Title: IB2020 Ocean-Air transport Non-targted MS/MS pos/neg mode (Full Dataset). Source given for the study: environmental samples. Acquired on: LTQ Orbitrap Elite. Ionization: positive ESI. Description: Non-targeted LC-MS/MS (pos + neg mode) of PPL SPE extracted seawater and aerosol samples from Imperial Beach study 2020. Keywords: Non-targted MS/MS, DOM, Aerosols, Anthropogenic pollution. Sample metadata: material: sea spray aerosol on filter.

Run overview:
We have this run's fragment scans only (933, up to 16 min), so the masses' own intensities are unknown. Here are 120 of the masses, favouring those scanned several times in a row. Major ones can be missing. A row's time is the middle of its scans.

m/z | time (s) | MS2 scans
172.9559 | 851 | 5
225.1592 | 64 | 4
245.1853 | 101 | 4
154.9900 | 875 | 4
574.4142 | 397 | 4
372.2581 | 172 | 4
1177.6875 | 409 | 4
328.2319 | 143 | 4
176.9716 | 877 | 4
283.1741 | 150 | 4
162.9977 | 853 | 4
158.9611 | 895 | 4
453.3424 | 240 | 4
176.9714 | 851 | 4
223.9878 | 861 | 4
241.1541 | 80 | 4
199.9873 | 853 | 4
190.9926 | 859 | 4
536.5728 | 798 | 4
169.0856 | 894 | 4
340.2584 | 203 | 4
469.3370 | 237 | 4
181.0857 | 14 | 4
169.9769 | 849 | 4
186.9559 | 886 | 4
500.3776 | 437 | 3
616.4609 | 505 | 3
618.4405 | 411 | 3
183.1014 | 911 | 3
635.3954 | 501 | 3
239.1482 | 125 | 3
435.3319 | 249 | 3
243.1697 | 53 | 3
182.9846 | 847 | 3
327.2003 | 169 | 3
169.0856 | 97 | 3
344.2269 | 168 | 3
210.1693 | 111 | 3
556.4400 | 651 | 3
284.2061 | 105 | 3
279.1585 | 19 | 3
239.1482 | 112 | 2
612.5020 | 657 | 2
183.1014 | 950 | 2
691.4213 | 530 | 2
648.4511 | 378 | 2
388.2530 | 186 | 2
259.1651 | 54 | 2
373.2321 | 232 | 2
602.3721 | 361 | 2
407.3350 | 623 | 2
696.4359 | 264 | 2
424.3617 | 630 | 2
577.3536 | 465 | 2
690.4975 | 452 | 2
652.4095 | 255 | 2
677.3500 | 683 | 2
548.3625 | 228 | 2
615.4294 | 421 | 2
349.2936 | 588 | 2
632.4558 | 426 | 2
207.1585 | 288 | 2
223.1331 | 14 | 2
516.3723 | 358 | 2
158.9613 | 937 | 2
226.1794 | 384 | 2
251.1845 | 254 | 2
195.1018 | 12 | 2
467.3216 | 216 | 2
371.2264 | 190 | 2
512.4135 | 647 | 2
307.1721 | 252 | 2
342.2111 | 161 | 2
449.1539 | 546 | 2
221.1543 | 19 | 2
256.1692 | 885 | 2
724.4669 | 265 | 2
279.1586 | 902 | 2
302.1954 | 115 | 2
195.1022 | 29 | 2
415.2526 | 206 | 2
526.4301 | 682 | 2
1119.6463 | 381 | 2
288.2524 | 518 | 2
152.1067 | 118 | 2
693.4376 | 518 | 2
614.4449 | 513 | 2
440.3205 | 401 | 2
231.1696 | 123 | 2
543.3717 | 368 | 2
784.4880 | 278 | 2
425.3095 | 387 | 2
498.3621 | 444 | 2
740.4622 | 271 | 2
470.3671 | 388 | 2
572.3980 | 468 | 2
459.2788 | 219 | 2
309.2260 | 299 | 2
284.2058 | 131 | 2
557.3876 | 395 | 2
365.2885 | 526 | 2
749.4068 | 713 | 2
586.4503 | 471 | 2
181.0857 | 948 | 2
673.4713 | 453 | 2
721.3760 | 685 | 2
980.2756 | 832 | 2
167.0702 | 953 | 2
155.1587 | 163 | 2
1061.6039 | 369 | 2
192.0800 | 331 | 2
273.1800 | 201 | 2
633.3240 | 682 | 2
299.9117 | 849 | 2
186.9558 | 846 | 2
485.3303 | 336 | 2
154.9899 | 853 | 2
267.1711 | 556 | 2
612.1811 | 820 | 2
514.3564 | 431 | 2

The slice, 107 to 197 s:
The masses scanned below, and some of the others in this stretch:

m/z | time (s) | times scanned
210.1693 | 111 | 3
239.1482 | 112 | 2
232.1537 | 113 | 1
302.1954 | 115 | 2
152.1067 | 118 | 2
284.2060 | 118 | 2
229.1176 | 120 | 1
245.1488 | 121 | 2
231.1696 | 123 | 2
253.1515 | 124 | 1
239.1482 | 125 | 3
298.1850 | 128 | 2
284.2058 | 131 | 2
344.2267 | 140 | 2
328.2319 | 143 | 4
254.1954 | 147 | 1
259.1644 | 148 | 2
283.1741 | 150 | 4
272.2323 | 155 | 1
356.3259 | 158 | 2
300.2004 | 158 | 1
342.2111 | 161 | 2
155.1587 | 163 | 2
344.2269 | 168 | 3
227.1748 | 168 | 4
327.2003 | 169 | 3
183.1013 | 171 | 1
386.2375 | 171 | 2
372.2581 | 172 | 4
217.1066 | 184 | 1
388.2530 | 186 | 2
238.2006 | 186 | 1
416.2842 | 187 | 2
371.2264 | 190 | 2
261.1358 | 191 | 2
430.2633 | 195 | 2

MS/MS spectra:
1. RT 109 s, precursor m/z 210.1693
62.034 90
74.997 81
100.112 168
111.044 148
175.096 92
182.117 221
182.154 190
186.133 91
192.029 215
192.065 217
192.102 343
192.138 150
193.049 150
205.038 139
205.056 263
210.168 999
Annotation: Tentative composition C9H24NO4+. Another ion of the same compound would help confirm this.

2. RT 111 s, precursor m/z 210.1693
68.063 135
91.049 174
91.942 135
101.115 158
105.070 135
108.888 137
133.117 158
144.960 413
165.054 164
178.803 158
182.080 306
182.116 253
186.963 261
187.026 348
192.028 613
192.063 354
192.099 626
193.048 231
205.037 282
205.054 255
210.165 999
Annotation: Tentative composition C9H24NO4+. Another ion of the same compound would help confirm this.

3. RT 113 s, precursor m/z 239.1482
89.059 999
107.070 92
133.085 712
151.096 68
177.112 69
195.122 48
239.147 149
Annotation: Tentatively pentaethylene glycol, OCCOCCOCCOCCOCCO (C10H22O6, [M+H]+). Class: Organooxygen compounds.
Ranked candidates for C10H22O6 [M+H]+:
pentaethylene glycol, OCCOCCOCCOCCOCCO 61%
not listed 39%
Fragment ions:
239.147 C10H23O6+ precursor
195.122 C8H19O5+ (C2H4O lost)
177.112 C8H17O4+ (C2H6O2 lost)
151.096 C6H15O4+ (C4H8O2 lost)
133.085 C6H13O3+
107.070 C4H11O3+
89.059 C4H9O2+

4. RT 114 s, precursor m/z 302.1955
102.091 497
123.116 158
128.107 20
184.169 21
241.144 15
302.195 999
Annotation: Tentatively CC1(C)CC(OC(=O)CCC(=O)O)CC(C)(C)N1CCO (C15H27NO5, [M+H]+).
Ranked candidates for C15H27NO5 [M+H]+:
CC1(C)CC(OC(=O)CCC(=O)O)CC(C)(C)N1CCO 65%
CC1(C)CC(O)CC(C)(C)N1CCOC(=O)CCC(=O)O 5%
CCON1C(C)(C)CC(OC(=O)CCC(=O)O)CC1(C)C 4%
CC(O)N1C(C)(C)CC(OC(=O)CCC(=O)O)CC1(C)C 3%
not listed 23%
Fragment ions:
302.195 C15H28NO5+ precursor
184.169 C11H22NO+
123.116 C9H15+
102.091 C5H12NO+

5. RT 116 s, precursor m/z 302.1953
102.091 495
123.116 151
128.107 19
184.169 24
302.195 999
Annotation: Tentatively CC1(C)CC(OC(=O)CCC(=O)O)CC(C)(C)N1CCO (C15H27NO5, [M+H]+).
Ranked candidates for C15H27NO5 [M+H]+:
CC1(C)CC(OC(=O)CCC(=O)O)CC(C)(C)N1CCO 65%
CC1(C)CC(O)CC(C)(C)N1CCOC(=O)CCC(=O)O 5%
CCON1C(C)(C)CC(OC(=O)CCC(=O)O)CC1(C)C 4%
CC(O)N1C(C)(C)CC(OC(=O)CCC(=O)O)CC1(C)C 3%
not listed 23%
Fragment ions:
302.195 C15H28NO5+ precursor
184.169 C11H22NO+
123.116 C9H15+
102.091 C5H12NO+

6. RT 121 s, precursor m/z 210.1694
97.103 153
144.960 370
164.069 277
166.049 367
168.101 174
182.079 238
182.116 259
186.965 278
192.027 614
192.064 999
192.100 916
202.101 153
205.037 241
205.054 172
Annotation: Tentative composition C9H24NO4+. Another ion of the same compound would help confirm this.

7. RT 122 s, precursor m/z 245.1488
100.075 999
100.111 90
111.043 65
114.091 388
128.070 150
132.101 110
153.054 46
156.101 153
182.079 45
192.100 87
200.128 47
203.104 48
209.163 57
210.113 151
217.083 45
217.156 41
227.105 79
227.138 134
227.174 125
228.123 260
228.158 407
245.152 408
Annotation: Ion C11H21N2O4+, likely [M+H]+ of C11H20N2O4; structure open.
Fragment ions:
228.123 C11H18NO4+ (NH3 lost)
227.138 C11H19N2O3+ (H2O lost)
200.128 C10H18NO3+ (CH3NO lost)
156.101 C8H14NO2+ (C3H7NO2 lost)
153.054 C8H9O3+
132.101 C6H14NO2+
128.070 C6H10NO2+
114.091 C6H12NO+
111.043 C6H7O2+
100.111 C6H14N+
100.075 C5H10NO+

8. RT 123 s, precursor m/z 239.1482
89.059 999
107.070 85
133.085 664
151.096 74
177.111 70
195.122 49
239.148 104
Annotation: Tentatively pentaethylene glycol, OCCOCCOCCOCCOCCO (C10H22O6, [M+H]+). Class: Organooxygen compounds.
Ranked candidates for C10H22O6 [M+H]+:
pentaethylene glycol, OCCOCCOCCOCCOCCO 61%
not listed 39%
Fragment ions:
239.148 C10H23O6+ precursor
195.122 C8H19O5+ (C2H4O lost)
177.111 C8H17O4+ (C2H6O2 lost)
151.096 C6H15O4+ (C4H8O2 lost)
133.085 C6H13O3+
107.070 C4H11O3+
89.059 C4H9O2+

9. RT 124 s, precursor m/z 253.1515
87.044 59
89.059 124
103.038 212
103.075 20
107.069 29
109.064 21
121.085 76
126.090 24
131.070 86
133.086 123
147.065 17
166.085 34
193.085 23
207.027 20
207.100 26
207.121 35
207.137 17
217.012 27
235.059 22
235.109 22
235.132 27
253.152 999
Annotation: Ion C11H22N2NaO3+, likely [M+Na]+ of C11H22N2O3; structure open. Another ion of the same compound would help confirm this.
Fragment ions:
253.152 C11H22N2NaO3+ precursor
166.085 C9H12NO2+
131.070 C6H11O3+
126.090 C7H12NO+
121.085 C5H13O3+
109.064 C7H9O+
107.069 C4H11O3+
103.075 C5H11O2+
103.038 C4H7O3+
87.044 C4H7O2+

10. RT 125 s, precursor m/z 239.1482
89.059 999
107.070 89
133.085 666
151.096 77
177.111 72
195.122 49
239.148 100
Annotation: Tentatively pentaethylene glycol, OCCOCCOCCOCCOCCO (C10H22O6, [M+H]+). Class: Organooxygen compounds.
Ranked candidates for C10H22O6 [M+H]+:
pentaethylene glycol, OCCOCCOCCOCCOCCO 61%
not listed 39%
Fragment ions:
239.148 C10H23O6+ precursor
195.122 C8H19O5+ (C2H4O lost)
177.111 C8H17O4+ (C2H6O2 lost)
151.096 C6H15O4+ (C4H8O2 lost)
133.085 C6H13O3+
107.070 C4H11O3+
89.059 C4H9O2+

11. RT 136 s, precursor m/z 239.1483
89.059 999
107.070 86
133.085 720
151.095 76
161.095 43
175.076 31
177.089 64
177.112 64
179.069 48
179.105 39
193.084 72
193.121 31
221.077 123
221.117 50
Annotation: Tentatively pentaethylene glycol, OCCOCCOCCOCCOCCO (C10H22O6, [M+H]+). Class: Organooxygen compounds.
Ranked candidates for C10H22O6 [M+H]+:
pentaethylene glycol, OCCOCCOCCOCCOCCO 59%
not listed 41%
Fragment ions:
177.112 C8H17O4+ (C2H6O2 lost)
151.095 C6H15O4+ (C4H8O2 lost)
133.085 C6H13O3+
107.070 C4H11O3+
89.059 C4H9O2+

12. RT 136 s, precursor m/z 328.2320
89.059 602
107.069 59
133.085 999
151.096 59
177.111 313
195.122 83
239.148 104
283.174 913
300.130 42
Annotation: Tentatively CCOCCOCCOCCOCCOCCOCCO (C14H30O7, [M+NH4]+). Class: Organooxygen compounds.
Ranked candidates for C14H30O7 [M+NH4]+:
CCOCCOCCOCCOCCOCCOCCO 63%
not listed 37%
Fragment ions:
283.174 C12H27O7+ (C2H7N lost)
239.148 C10H23O6+ (C4H11NO lost)
195.122 C8H19O5+
177.111 C8H17O4+
151.096 C6H15O4+
133.085 C6H13O3+
107.069 C4H11O3+
89.059 C4H9O2+

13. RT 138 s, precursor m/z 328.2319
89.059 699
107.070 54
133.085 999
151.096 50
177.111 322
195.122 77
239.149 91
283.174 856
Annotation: Tentatively CCOCCOCCOCCOCCOCCOCCO (C14H30O7, [M+NH4]+). Class: Organooxygen compounds.
Ranked candidates for C14H30O7 [M+NH4]+:
CCOCCOCCOCCOCCOCCOCCO 63%
not listed 37%
Fragment ions:
283.174 C12H27O7+ (C2H7N lost)
239.149 C10H23O6+ (C4H11NO lost)
195.122 C8H19O5+
177.111 C8H17O4+
151.096 C6H15O4+
133.085 C6H13O3+
107.070 C4H11O3+
89.059 C4H9O2+

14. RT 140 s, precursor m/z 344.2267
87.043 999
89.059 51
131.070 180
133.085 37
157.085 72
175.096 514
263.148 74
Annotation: Tentatively heptaethylene glycol, OCCOCCOCCOCCOCCOCCOCCO (C14H30O8, [M+NH4]+).
Ranked candidates for C14H30O8 [M+NH4]+:
heptaethylene glycol, OCCOCCOCCOCCOCCOCCOCCO 67%
not listed 33%
Fragment ions:
263.148 C12H23O6+
175.096 C8H15O4+
157.085 C8H13O3+
131.070 C6H11O3+
89.059 C4H9O2+
87.043 C4H7O2+

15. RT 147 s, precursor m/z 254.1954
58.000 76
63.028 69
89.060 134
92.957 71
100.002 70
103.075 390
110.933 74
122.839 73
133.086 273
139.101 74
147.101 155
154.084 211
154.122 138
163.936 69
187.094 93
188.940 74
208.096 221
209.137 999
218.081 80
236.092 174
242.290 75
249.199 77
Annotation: Ion C11H28NO5+, likely [M+NH4]+ of C11H24O5; structure open. Class: Organooxygen compounds. A better scan would help confirm this.
Ranked candidates for C11H24O5 [M+NH4]+:
1-[2-[2-(2-ethoxyethoxy)ethoxy]ethoxy]-2-methoxyethane, CCOCCOCCOCCOCCOC 15%
not listed 85%
Fragment ions:
209.137 C9H21O5+ (C2H7N lost)
154.122 C9H16NO+
133.086 C6H13O3+
103.075 C5H11O2+
89.060 C4H9O2+

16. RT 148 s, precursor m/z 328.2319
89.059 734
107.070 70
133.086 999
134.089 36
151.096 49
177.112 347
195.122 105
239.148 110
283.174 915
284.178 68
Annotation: Tentatively CCOCCOCCOCCOCCOCCOCCO (C14H30O7, [M+NH4]+). Class: Organooxygen compounds.
Ranked candidates for C14H30O7 [M+NH4]+:
CCOCCOCCOCCOCCOCCOCCO 63%
not listed 37%
Fragment ions:
283.174 C12H27O7+ (C2H7N lost)
239.148 C10H23O6+ (C4H11NO lost)
195.122 C8H19O5+
177.112 C8H17O4+
151.096 C6H15O4+
133.086 C6H13O3+
107.070 C4H11O3+
89.059 C4H9O2+

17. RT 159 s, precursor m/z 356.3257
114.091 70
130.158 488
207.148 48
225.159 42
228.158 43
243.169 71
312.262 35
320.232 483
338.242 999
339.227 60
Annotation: By mass alone: 130.158 C8H20N+, 114.091 C6H12NO+.

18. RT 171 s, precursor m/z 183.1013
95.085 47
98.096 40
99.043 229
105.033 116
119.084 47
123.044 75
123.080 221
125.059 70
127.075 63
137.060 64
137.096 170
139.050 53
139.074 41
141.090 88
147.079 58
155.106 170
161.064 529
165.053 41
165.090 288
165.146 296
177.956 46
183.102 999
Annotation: Ion C10H15O3+, likely [M+H]+ of C10H14O3; structure open.
Fragment ions:
183.102 C10H15O3+ precursor
165.090 C10H13O2+ (H2O lost)
155.106 C9H15O2+ (CO lost)
147.079 C10H11O+ (2 H2O lost)
141.090 C8H13O2+ (C2H2O lost)
139.074 C8H11O2+ (C2H4O lost)
137.096 C9H13O+ (CH2O2 lost)
137.060 C8H9O2+ (C2H6O lost)
127.075 C7H11O2+ (C3H4O lost)
125.059 C7H9O2+ (C3H6O lost)
123.080 C8H11O+ (C2H4O2 lost)
123.044 C7H7O2+ (C3H8O lost)
119.084 C9H11+ (CH2O2 + H2O lost)
105.033 C7H5O+
99.043 C5H7O2+ (C5H8O lost)
95.085 C7H11+ (C3H4O3 lost)

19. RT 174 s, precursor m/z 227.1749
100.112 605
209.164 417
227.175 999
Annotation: Tentatively 1,8-diazacyclotetradecane-2,7-dione, O=C1CCCCC(=O)NCCCCCCN1 (C12H22N2O2, [M+H]+).
Ranked candidates for C12H22N2O2 [M+H]+:
1,8-diazacyclotetradecane-2,7-dione, O=C1CCCCC(=O)NCCCCCCN1 65%
not listed 35%
Fragment ions:
227.175 C12H23N2O2+ precursor
209.164 C12H21N2O+ (H2O lost)
100.112 C6H14N+

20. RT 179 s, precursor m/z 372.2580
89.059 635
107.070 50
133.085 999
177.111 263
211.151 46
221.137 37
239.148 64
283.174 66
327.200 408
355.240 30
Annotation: Ion C16H38NO8+, likely [M+NH4]+ of C16H34O8; structure open. Class: Organooxygen compounds.
Fragment ions:
327.200 C14H31O8+ (C2H7N lost)
283.174 C12H27O7+ (C4H11NO lost)
239.148 C10H23O6+
177.111 C8H17O4+
133.085 C6H13O3+
107.070 C4H11O3+
89.059 C4H9O2+

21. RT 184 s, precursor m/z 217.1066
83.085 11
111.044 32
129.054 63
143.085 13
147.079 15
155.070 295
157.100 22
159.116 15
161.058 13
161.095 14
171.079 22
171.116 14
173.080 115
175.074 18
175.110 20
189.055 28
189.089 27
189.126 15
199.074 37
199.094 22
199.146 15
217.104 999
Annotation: Candidate ion formulas, none certain: C10H17O5+, score 0.64. The first would be C10H16O5 as [M+H]+. Under C10H17O5+: fragments: 173.080 C8H13O4+, 155.070 C8H11O3+, 129.054 C6H9O3+, 111.044 C6H7O2+.

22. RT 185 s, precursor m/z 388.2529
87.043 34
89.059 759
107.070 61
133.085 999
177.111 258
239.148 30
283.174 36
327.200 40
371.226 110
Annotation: Likely Octaethylene glycol, OCCOCCOCCOCCOCCOCCOCCOCCO (C16H34O9, [M+NH4]+). Class: Organooxygen compounds.
Ranked candidates for C16H34O9 [M+NH4]+:
Octaethylene glycol, OCCOCCOCCOCCOCCOCCOCCOCCO 90%
not listed 10%
Fragment ions:
371.226 C16H35O9+ (NH3 lost)
327.200 C14H31O8+ (piece *OCCOCCOCCOCCOCCOCCOCCO)
177.111 C8H17O4+ (piece *CCOCCOCCOCCO)
133.085 C6H13O3+ (piece *CCOCCOCCO)
107.070 C4H11O3+ (piece *OCCOCCO)
89.059 C4H9O2+ (piece *CCOCCO)

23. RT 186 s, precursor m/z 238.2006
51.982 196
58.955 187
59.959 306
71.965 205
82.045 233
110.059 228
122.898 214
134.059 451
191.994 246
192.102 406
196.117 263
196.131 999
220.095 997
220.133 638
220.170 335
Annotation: Unassigned.

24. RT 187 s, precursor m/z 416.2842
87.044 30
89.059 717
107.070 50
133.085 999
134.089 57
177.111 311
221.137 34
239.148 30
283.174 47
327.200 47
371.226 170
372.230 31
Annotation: Ion C18H42NO9+, likely [M+NH4]+ of C18H38O9; structure open. Class: Organooxygen compounds.
Ranked candidates for C18H38O9 [M+NH4]+:
3,6,9,12,15,18,21,24-octaoxahexacosan-1-ol, CCOCCOCCOCCOCCOCCOCCOCCOCCO 41%
not listed 59%
Fragment ions:
371.226 C16H35O9+ (C2H7N lost)
327.200 C14H31O8+ (C4H11NO lost)
283.174 C12H27O7+
177.111 C8H17O4+
133.085 C6H13O3+
107.070 C4H11O3+
89.059 C4H9O2+

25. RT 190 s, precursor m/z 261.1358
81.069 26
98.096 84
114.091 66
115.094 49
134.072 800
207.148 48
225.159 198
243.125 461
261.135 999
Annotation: Tentative composition C12H22ClN2O2+.
Fragment ions:
261.135 C12H22ClN2O2+ precursor
243.125 C12H20ClN2O+ (H2O lost)
225.159 C12H21N2O2+ (HCl lost)
207.148 C12H19N2O+
134.072 C6H13ClN+
114.091 C6H12NO+
98.096 C6H12N+

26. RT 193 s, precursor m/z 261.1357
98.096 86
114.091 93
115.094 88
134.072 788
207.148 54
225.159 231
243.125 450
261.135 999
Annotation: Tentative composition C12H22ClN2O2+.
Fragment ions:
261.135 C12H22ClN2O2+ precursor
243.125 C12H20ClN2O+ (H2O lost)
225.159 C12H21N2O2+ (HCl lost)
207.148 C12H19N2O+
134.072 C6H13ClN+
114.091 C6H12NO+
98.096 C6H12N+

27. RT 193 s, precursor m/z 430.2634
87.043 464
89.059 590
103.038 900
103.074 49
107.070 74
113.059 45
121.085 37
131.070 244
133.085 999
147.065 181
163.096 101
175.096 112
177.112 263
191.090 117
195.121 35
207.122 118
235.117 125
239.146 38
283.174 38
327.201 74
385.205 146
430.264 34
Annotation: Tentatively CCOC(=O)COCCOCCOCCOCCOCCOCCOCCO (C18H36O10, [M+NH4]+). Class: Carboxylic acids and derivatives.
Ranked candidates for C18H36O10 [M+NH4]+:
CCOC(=O)COCCOCCOCCOCCOCCOCCOCCO 68%
COC(=O)CCOCCOCCOCCOCCOCCOCCOCCO 5%
not listed 27%
Fragment ions:
430.264 C18H40NO10+ precursor
385.205 C16H33O10+ (C2H7N lost)
327.201 C14H31O8+
235.117 C10H19O6+
207.122 C9H19O5+
191.090 C8H15O5+
177.112 C8H17O4+
175.096 C8H15O4+
163.096 C7H15O4+
147.065 C6H11O4+
133.085 C6H13O3+
131.070 C6H11O3+
113.059 C6H9O2+
107.070 C4H11O3+
103.074 C5H11O2+
103.038 C4H7O3+
89.059 C4H9O2+
87.043 C4H7O2+

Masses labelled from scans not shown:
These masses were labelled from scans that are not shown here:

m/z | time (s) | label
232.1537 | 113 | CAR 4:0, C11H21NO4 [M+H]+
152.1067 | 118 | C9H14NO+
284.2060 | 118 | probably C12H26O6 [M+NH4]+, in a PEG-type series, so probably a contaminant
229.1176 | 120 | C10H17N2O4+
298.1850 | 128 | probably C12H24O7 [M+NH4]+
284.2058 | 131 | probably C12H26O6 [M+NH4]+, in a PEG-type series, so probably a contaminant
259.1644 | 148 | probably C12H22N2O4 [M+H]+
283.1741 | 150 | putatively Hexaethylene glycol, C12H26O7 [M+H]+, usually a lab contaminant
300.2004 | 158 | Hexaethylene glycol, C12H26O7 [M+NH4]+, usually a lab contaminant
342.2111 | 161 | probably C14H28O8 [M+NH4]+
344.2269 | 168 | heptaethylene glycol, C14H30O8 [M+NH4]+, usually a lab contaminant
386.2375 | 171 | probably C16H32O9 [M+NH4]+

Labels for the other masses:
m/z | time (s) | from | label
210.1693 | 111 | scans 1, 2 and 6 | tentatively C9H24NO4+
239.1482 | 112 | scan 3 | tentatively pentaethylene glycol, C10H22O6 [M+H]+, usually a lab contaminant
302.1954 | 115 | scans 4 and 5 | tentatively CC1(C)CC(OC(=O)CCC(=O)O)CC(C)(C)N1CCO, C15H27NO5 [M+H]+, usually a lab contaminant
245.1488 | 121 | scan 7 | probably C11H20N2O4 [M+H]+
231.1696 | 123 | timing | probably [M+H]+ of the molecule that gives 253.1515 (C11H22N2O3)
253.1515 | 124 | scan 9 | probably C11H22N2O3 [M+Na]+
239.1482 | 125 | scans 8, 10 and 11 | tentatively pentaethylene glycol, C10H22O6 [M+H]+, usually a lab contaminant
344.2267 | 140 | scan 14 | tentatively heptaethylene glycol, C14H30O8 [M+NH4]+, usually a lab contaminant
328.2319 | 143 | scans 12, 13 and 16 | tentatively CCOCCOCCOCCOCCOCCOCCO, C14H30O7 [M+NH4]+, usually a lab contaminant
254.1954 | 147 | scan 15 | probably C11H24O5 [M+NH4]+
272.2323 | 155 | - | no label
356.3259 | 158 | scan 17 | no label
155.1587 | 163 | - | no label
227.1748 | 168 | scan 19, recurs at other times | tentatively 1,8-diazacyclotetradecane-2,7-dione, C12H22N2O2 [M+H]+, usually a lab contaminant (perhaps background, or a peak's tail)
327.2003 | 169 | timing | probably [M+H]+ of the molecule that gives 344.2269 (heptaethylene glycol), usually a lab contaminant
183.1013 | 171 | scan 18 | probably C10H14O3 [M+H]+
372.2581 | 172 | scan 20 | probably C16H34O8 [M+NH4]+, in a PEG-type series, so probably a contaminant
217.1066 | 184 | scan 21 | no label
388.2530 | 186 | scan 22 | likely Octaethylene glycol, C16H34O9 [M+NH4]+, usually a lab contaminant
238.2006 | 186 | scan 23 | no label
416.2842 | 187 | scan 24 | probably C18H38O9 [M+NH4]+, in a PEG-type series, so probably a contaminant
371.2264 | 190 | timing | probably [M+H]+ of the molecule that gives 388.2530 (likely Octaethylene glycol), usually a lab contaminant
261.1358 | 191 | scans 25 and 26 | tentatively C12H22ClN2O2+
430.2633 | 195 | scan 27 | tentatively CCOC(=O)COCCOCCOCCOCCOCCOCCOCCO, C18H36O10 [M+NH4]+, usually a lab contaminant

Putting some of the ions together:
- At 124 s, 2 masses probably come from one molecule, C11H22N2O3: 253.1515 [M+Na]+ and 231.1696 [M+H]+.
- At 168 s, 2 masses probably come from one molecule, heptaethylene glycol (C14H30O8), usually a lab contaminant: 344.2269 [M+NH4]+ and 327.2003 [M+H]+.
- At 186 s, 2 masses probably come from one molecule, likely Octaethylene glycol (C16H34O9), usually a lab contaminant: 388.2530 [M+NH4]+ and 371.2264 [M+H]+.